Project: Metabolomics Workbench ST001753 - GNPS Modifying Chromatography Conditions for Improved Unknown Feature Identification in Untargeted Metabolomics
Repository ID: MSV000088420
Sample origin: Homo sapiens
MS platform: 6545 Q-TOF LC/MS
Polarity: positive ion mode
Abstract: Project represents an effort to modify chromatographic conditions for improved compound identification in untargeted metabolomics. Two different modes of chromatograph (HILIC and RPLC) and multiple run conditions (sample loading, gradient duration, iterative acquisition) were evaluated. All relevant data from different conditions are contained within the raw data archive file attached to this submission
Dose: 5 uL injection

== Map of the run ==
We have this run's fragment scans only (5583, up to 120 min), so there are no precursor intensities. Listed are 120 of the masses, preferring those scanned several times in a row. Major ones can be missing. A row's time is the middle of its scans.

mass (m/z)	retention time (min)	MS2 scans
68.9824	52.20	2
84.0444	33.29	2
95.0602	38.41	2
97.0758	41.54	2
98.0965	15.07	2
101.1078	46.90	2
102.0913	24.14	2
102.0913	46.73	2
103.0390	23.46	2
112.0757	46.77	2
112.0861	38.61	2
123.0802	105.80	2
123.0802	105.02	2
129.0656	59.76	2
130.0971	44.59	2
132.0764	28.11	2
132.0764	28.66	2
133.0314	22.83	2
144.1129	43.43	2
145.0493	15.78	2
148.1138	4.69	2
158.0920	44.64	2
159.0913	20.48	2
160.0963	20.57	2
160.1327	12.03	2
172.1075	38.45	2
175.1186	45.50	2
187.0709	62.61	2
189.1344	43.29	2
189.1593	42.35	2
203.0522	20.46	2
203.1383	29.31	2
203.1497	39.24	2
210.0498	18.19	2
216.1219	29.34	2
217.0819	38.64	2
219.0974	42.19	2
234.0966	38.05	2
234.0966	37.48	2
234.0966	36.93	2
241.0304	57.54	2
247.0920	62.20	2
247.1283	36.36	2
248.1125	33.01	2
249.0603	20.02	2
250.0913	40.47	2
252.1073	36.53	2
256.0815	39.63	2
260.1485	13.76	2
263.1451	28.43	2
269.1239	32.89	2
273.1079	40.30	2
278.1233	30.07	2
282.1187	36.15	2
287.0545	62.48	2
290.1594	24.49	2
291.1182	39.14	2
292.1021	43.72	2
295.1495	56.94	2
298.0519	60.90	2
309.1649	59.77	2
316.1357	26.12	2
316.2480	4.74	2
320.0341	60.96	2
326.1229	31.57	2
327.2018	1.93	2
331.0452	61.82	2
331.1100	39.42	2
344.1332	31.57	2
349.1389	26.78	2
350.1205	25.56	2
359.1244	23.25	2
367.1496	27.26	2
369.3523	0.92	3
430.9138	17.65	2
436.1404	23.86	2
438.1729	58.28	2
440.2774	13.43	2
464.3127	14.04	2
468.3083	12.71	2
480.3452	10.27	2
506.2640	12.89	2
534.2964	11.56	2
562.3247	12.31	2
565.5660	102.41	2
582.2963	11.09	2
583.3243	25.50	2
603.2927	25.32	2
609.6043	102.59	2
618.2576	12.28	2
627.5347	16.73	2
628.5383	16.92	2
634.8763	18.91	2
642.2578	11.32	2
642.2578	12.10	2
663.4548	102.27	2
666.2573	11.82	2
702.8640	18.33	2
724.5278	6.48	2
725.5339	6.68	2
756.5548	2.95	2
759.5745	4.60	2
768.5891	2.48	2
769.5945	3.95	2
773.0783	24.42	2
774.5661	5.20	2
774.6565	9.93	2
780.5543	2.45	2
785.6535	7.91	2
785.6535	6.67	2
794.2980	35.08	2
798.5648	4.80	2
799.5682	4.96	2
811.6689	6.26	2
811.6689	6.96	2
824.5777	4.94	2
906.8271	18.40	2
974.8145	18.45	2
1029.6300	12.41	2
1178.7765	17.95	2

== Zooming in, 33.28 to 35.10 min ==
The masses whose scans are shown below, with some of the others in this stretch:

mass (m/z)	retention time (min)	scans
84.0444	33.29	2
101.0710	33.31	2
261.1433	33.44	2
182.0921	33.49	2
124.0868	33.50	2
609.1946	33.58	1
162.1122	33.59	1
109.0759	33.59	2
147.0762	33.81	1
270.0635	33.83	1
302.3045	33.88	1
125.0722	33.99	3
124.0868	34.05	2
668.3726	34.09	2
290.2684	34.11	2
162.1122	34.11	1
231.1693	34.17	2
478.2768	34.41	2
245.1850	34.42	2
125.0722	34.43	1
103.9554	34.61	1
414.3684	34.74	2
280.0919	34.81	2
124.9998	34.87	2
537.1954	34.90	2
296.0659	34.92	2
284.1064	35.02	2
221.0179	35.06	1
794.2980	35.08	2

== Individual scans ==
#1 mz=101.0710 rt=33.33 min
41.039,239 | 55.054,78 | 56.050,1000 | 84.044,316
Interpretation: Ion formula C4H9N2O+; adduct and structure open.
Peak assignments: 41.039: C3H5+ loss of CH4N2O | 56.050: C3H6N+ loss of CH3NO | 84.044: C4H6NO+ loss of NH3

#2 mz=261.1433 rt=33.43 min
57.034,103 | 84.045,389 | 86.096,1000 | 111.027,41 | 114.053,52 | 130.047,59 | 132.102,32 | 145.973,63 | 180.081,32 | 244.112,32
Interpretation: [M+H]+ of C11H20N2O5; probably Leu-Glu, CC(C)CC(N)C(=O)NC(CCC(=O)O)C(=O)O or a near isomer. Class: Carboxylic acids and derivatives.
Peak assignments: 57.034: C3H5O+ | 84.045: C4H6NO+ | 86.096: C5H12N+

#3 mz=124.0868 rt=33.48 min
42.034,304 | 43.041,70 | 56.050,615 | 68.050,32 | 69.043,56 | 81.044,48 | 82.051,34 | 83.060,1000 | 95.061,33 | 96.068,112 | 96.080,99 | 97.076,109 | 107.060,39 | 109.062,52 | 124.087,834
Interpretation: Ion formula C6H10N3+; adduct and structure open.
Peak assignments: 42.034: C2H4N+ loss of C4H6N2 | 56.050: C3H6N+ loss of C3H4N2 | 81.044: C4H5N2+ loss of C2H5N | 83.060: C4H7N2+ loss of C2H3N | 97.076: C5H9N2+ loss of HCN | 124.087: precursor

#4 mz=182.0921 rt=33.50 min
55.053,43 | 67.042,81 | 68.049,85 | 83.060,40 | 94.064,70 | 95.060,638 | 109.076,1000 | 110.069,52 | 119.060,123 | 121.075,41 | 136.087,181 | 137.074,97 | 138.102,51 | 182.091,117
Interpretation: C8H12N3O2+; most likely C8H11N3O2 as [M+H]+. No structure assigned. Class: Carboxylic acids and derivatives.
Peak assignments: 55.053: C4H7+ | 68.049: C4H6N+ | 83.060: C4H7N2+ loss of C4H5NO2 | 94.064: C6H8N+ loss of C2H4N2O2 | 95.060: C5H7N2+ loss of C3H5NO2 | 109.076: C6H9N2+ loss of C2H3NO2 | 119.060: C7H7N2+ loss of CH5NO2 | 136.087: C7H10N3+ loss of CH2O2 | 138.102: C7H12N3+ loss of CO2 | 182.091: precursor
Ranked candidates for C8H11N3O2 [M+H]+: CC1NC(C(=O)O)Cc2[nH]cnc21 (36%) | CC1(C(=O)O)Cc2nc[nH]c2CN1 (10%) | CC1(C(=O)O)NCCc2[nH]cnc21 (4%) | Cn1cnc2c1CC(C(=O)O)NC2 (3%) | none of these (47%)

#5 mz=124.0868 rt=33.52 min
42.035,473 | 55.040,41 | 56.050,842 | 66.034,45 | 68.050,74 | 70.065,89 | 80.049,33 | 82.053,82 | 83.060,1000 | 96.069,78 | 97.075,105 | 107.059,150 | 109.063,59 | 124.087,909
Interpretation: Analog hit: 2,3,5-Trimethylpyrazine | Cc1cnc(C)c(C)n1 | [M+H]+ | delta +0.9952 | +N -CH. Likely C6H9N3, observed as [M+H]+. Treat the relationship as a lead only.
Peak assignments: 42.035: C2H4N+ loss of C4H6N2 | 56.050: C3H6N+ loss of C3H4N2 | 66.034: C4H4N+ loss of C2H6N2 | 80.049: C5H6N+ loss of CH4N2 | 83.060: C4H7N2+ loss of C2H3N | 97.075: C5H9N2+ loss of HCN | 124.087: precursor

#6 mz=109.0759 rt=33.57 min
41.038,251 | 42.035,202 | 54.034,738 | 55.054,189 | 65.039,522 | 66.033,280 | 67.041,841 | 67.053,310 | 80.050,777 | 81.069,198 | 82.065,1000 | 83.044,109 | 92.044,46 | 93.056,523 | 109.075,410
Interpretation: Ion formula C6H9N2+; adduct and structure open. May be an in-source fragment.
Peak assignments: 41.038: C3H5+ loss of C3H4N2 | 42.035: C2H4N+ loss of C4H5N | 54.034: C3H4N+ loss of C3H5N | 55.054: C4H7+ loss of C2H2N2 | 65.039: C5H5+ loss of CH4N2 | 66.033: C4H4N+ loss of C2H5N | 80.050: C5H6N+ loss of CH3N | 82.065: C5H8N+ loss of HCN | 109.075: precursor

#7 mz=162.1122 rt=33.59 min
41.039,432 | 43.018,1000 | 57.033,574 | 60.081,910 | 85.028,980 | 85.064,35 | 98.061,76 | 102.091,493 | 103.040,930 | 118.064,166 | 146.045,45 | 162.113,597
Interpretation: Ion formula C7H16NO3+; adduct and structure open. Class: Organonitrogen compounds.
Peak assignments: 41.039: C3H5+ | 43.018: C2H3O+ | 57.033: C3H5O+ | 60.081: C3H10N+ | 85.028: C4H5O2+ | 102.091: C5H12NO+ loss of C2H4O2 | 103.040: C4H7O3+ loss of C3H9N | 162.113: precursor

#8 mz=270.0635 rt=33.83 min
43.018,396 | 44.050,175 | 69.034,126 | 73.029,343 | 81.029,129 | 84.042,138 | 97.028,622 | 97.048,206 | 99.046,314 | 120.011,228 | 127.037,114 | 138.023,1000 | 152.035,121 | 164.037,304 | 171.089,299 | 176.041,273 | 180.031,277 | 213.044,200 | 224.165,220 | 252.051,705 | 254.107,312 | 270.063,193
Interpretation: Ion formula C8H16NO7S+; adduct and structure open. This scan alone may not settle the call.

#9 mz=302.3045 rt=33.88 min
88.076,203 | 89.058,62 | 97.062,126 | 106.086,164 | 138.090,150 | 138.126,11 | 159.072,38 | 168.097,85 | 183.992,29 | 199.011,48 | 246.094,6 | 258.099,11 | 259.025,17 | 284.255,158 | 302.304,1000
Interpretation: Ion formula C18H40NO2+; adduct and structure open.

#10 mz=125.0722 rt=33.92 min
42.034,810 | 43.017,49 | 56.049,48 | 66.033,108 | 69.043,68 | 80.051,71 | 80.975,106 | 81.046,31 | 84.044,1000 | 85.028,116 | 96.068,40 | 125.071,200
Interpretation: Ion formula C6H9N2O+; adduct and structure open.
Peak assignments: 42.034: C2H4N+ loss of C4H5NO | 43.017: C2H3O+ loss of C4H6N2 | 56.049: C3H6N+ loss of C3H3NO | 66.033: C4H4N+ loss of C2H5NO | 84.044: C4H6NO+ loss of C2H3N | 125.071: precursor

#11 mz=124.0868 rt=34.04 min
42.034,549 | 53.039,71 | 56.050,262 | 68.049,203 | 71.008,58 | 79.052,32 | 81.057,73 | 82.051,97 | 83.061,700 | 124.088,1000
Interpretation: Ion formula C6H10N3+; adduct and structure open.
Peak assignments: 42.034: C2H4N+ loss of C4H6N2 | 53.039: C4H5+ loss of C2H5N3 | 56.050: C3H6N+ loss of C3H4N2 | 68.049: C4H6N+ loss of C2H4N2 | 83.061: C4H7N2+ loss of C2H3N | 124.088: precursor

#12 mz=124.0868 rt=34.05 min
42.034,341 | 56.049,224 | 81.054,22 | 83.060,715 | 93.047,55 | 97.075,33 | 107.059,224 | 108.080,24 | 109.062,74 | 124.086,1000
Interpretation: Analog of 2,3,5-Trimethylpyrazine (Cc1cnc(C)c(C)n1); mass difference +0.9952, +N -CH. Formula C6H9N3, [M+H]+. Treat the relationship as a lead only.
Peak assignments: 42.034: C2H4N+ loss of C4H6N2 | 56.049: C3H6N+ loss of C3H4N2 | 83.060: C4H7N2+ loss of C2H3N | 107.059: C6H7N2+ loss of NH3 | 124.086: precursor

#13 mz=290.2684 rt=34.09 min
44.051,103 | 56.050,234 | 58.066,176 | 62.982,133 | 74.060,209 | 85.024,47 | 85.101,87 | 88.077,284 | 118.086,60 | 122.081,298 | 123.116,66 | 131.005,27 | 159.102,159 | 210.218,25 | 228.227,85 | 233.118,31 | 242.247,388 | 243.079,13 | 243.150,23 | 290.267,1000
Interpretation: Ion formula C16H36NO3+; adduct and structure open.
Peak assignments: 56.050: C3H6N+ | 58.066: C3H8N+ | 74.060: C3H8NO+ | 85.101: C6H13+ | 118.086: C5H12NO2+ | 122.081: C4H12NO3+ | 123.116: C9H15+ | 159.102: C8H15O3+ | 242.247: C15H32NO+ loss of CH4O2 | 290.267: precursor
Ranked candidates for C16H35NO3 [M+H]+: N,N-bis(2-hydroxyethyl)dodecan-1-amine oxide, CCCCCCCCCCCC[N+]([O-])(CCO)CCO (52%) | none of these (48%)

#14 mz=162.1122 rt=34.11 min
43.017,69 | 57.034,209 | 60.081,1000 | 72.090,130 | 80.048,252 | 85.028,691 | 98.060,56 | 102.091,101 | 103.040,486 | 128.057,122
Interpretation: C7H16NO3, seen as [M]+. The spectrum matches Carnitine, C[N+](C)(C)CC(O)CC(=O)O (MSI level 2). A positional isomer or stereoisomer could give the same spectrum. Belongs to Organic nitrogen compounds > Organonitrogen compounds.
Peak assignments: 43.017: C2H3O+ | 57.034: C3H5O+ | 60.081: C3H10N+ protonated trimethylamine | 85.028: C4H5O2+ acylcarnitine marker | 102.091: C5H12NO+ loss of C2H4O2

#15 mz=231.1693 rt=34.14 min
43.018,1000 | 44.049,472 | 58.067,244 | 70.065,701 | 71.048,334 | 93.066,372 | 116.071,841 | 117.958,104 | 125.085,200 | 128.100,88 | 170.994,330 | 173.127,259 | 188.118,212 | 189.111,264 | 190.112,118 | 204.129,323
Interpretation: Best ion formula, uncertain: C11H23N2O3+.
Peak assignments: 43.018: C2H3O+ | 44.049: C2H6N+ | 70.065: C4H8N+ | 71.048: C4H7O+ | 93.066: C2H9N2O2+ | 116.071: C5H10NO2+ | 173.127: C8H17N2O2+ loss of C3H6O

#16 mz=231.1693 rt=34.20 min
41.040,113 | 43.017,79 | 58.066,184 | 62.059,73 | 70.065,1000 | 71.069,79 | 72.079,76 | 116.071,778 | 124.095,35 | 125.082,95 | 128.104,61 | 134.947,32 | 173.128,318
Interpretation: Ion formula C11H23N2O3+; adduct and structure open.
Peak assignments: 43.017: C2H3O+ | 58.066: C3H8N+ | 70.065: C4H8N+ | 116.071: C5H10NO2+ | 173.128: C8H17N2O2+ loss of C3H6O

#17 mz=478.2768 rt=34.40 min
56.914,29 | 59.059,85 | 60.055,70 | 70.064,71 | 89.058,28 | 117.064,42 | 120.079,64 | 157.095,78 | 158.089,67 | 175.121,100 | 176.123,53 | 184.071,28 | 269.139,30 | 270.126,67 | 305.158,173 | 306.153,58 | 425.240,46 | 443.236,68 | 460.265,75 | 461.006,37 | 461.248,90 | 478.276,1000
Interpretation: Best ion formula, uncertain: C22H36N7O5+. This scan alone may not settle the call.
Peak assignments: 59.059: C2H7N2+ | 184.071: C7H10N3O3+ | 270.126: C17H18O3+• | 305.158: C10H21N6O5+ | 306.153: C9H20N7O5+ | 425.240: C18H31N7O5+• | 460.265: C22H34N7O4+ loss of H2O | 461.248: C22H33N6O5+ loss of NH3 | 478.276: precursor
Ranked candidates for C22H35N7O5 [M+H]+: CC(C)C(NC(=O)CN)C(=O)NC(Cc1ccccc1)C(=O)NC(CCCN=C(N)N)C(=O)O (11%) | none of these (89%)

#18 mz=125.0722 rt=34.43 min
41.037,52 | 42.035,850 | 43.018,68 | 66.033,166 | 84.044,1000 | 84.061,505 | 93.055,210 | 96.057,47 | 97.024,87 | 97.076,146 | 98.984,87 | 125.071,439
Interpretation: Ion formula C6H9N2O+; adduct and structure open.
Peak assignments: 42.035: C2H4N+ loss of C4H5NO | 43.018: C2H3O+ loss of C4H6N2 | 66.033: C4H4N+ loss of C2H5NO | 84.044: C4H6NO+ loss of C2H3N | 97.076: C5H9N2+ loss of CO | 125.071: precursor

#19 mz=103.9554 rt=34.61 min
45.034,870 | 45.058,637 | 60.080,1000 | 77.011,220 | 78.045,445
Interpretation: Formula: undetermined. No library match.

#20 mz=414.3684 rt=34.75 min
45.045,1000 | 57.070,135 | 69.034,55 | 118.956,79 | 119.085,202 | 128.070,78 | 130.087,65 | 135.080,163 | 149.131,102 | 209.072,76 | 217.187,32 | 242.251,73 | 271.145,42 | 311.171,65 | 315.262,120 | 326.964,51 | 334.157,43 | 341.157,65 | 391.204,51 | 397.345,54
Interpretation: Ranked ion formulas (unconfirmed): C23H48N3O3+, score 0.91. Top candidate: [M+H]+ of C23H47N3O3. Assuming C23H48N3O3+: peaks explained: 315.262 C17H35N2O3+, 149.131 C11H17+, 135.080 C9H11O+, 128.070 C6H10NO2+, 119.085 C9H11+, 69.034 C4H5O+, 57.070 C4H9+. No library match.

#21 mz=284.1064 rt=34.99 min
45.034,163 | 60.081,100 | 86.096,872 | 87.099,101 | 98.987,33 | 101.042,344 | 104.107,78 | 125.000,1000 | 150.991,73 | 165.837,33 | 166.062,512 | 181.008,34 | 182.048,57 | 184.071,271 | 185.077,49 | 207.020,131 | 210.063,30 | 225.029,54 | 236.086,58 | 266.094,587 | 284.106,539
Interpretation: Small ions: 104.107 C5H14NO+, 86.096 C5H12N+, 60.081 C3H10N+, 45.034 C2H5O+. Formula: undetermined. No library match.

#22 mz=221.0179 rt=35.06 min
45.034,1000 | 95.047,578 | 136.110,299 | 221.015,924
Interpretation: Ranked ion formulas (unconfirmed): C5H11NaO6P+, score 0.35. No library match.

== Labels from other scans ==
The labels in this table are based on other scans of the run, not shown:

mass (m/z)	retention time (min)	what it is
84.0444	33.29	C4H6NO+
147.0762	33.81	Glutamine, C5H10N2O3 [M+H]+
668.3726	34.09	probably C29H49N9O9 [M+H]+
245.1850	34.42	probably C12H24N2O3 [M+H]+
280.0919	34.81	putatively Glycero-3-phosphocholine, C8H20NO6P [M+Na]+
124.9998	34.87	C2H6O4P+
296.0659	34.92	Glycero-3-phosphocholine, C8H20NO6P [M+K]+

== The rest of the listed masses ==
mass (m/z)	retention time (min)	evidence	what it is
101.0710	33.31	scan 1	C4H9N2O+
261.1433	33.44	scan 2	likely Leu-Glu or an isomer, C11H20N2O5 [M+H]+
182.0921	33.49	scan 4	probably C8H11N3O2 [M+H]+
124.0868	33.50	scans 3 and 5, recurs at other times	probably C6H9N3 [M+H]+ (perhaps background, or a peak's tail)
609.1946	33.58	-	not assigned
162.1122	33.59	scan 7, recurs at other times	C7H16NO3+ (perhaps background, or a peak's tail)
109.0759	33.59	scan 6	C6H9N2+
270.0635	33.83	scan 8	probably C8H16NO7S+
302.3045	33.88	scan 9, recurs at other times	probably C18H40NO2+ (perhaps background, or a peak's tail)
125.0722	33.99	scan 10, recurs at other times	C6H9N2O+ (perhaps background, or a peak's tail)
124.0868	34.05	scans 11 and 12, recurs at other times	probably C6H9N3 [M+H]+ (perhaps background, or a peak's tail)
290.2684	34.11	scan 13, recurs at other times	C16H36NO3+ (perhaps background, or a peak's tail)
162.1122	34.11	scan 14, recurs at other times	putatively Carnitine, C7H16NO3 [M]+ (perhaps background, or a peak's tail)
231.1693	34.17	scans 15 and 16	tentatively C11H23N2O3+
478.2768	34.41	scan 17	tentatively C22H36N7O5+
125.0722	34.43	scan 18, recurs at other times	C6H9N2O+ (perhaps background, or a peak's tail)
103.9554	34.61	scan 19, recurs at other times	not assigned (perhaps background, or a peak's tail)
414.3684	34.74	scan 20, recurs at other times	not assigned (perhaps background, or a peak's tail)
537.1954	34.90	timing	probably [2M+Na]+ of the molecule that gives 296.0659 (Glycero-3-phosphocholine)
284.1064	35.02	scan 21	not assigned
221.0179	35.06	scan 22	not assigned
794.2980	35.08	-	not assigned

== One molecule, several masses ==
- At 34.92 min, 2 masses probably come from one molecule, Glycero-3-phosphocholine (C8H20NO6P): 296.0659 [M+K]+ and 537.1954 [2M+Na]+.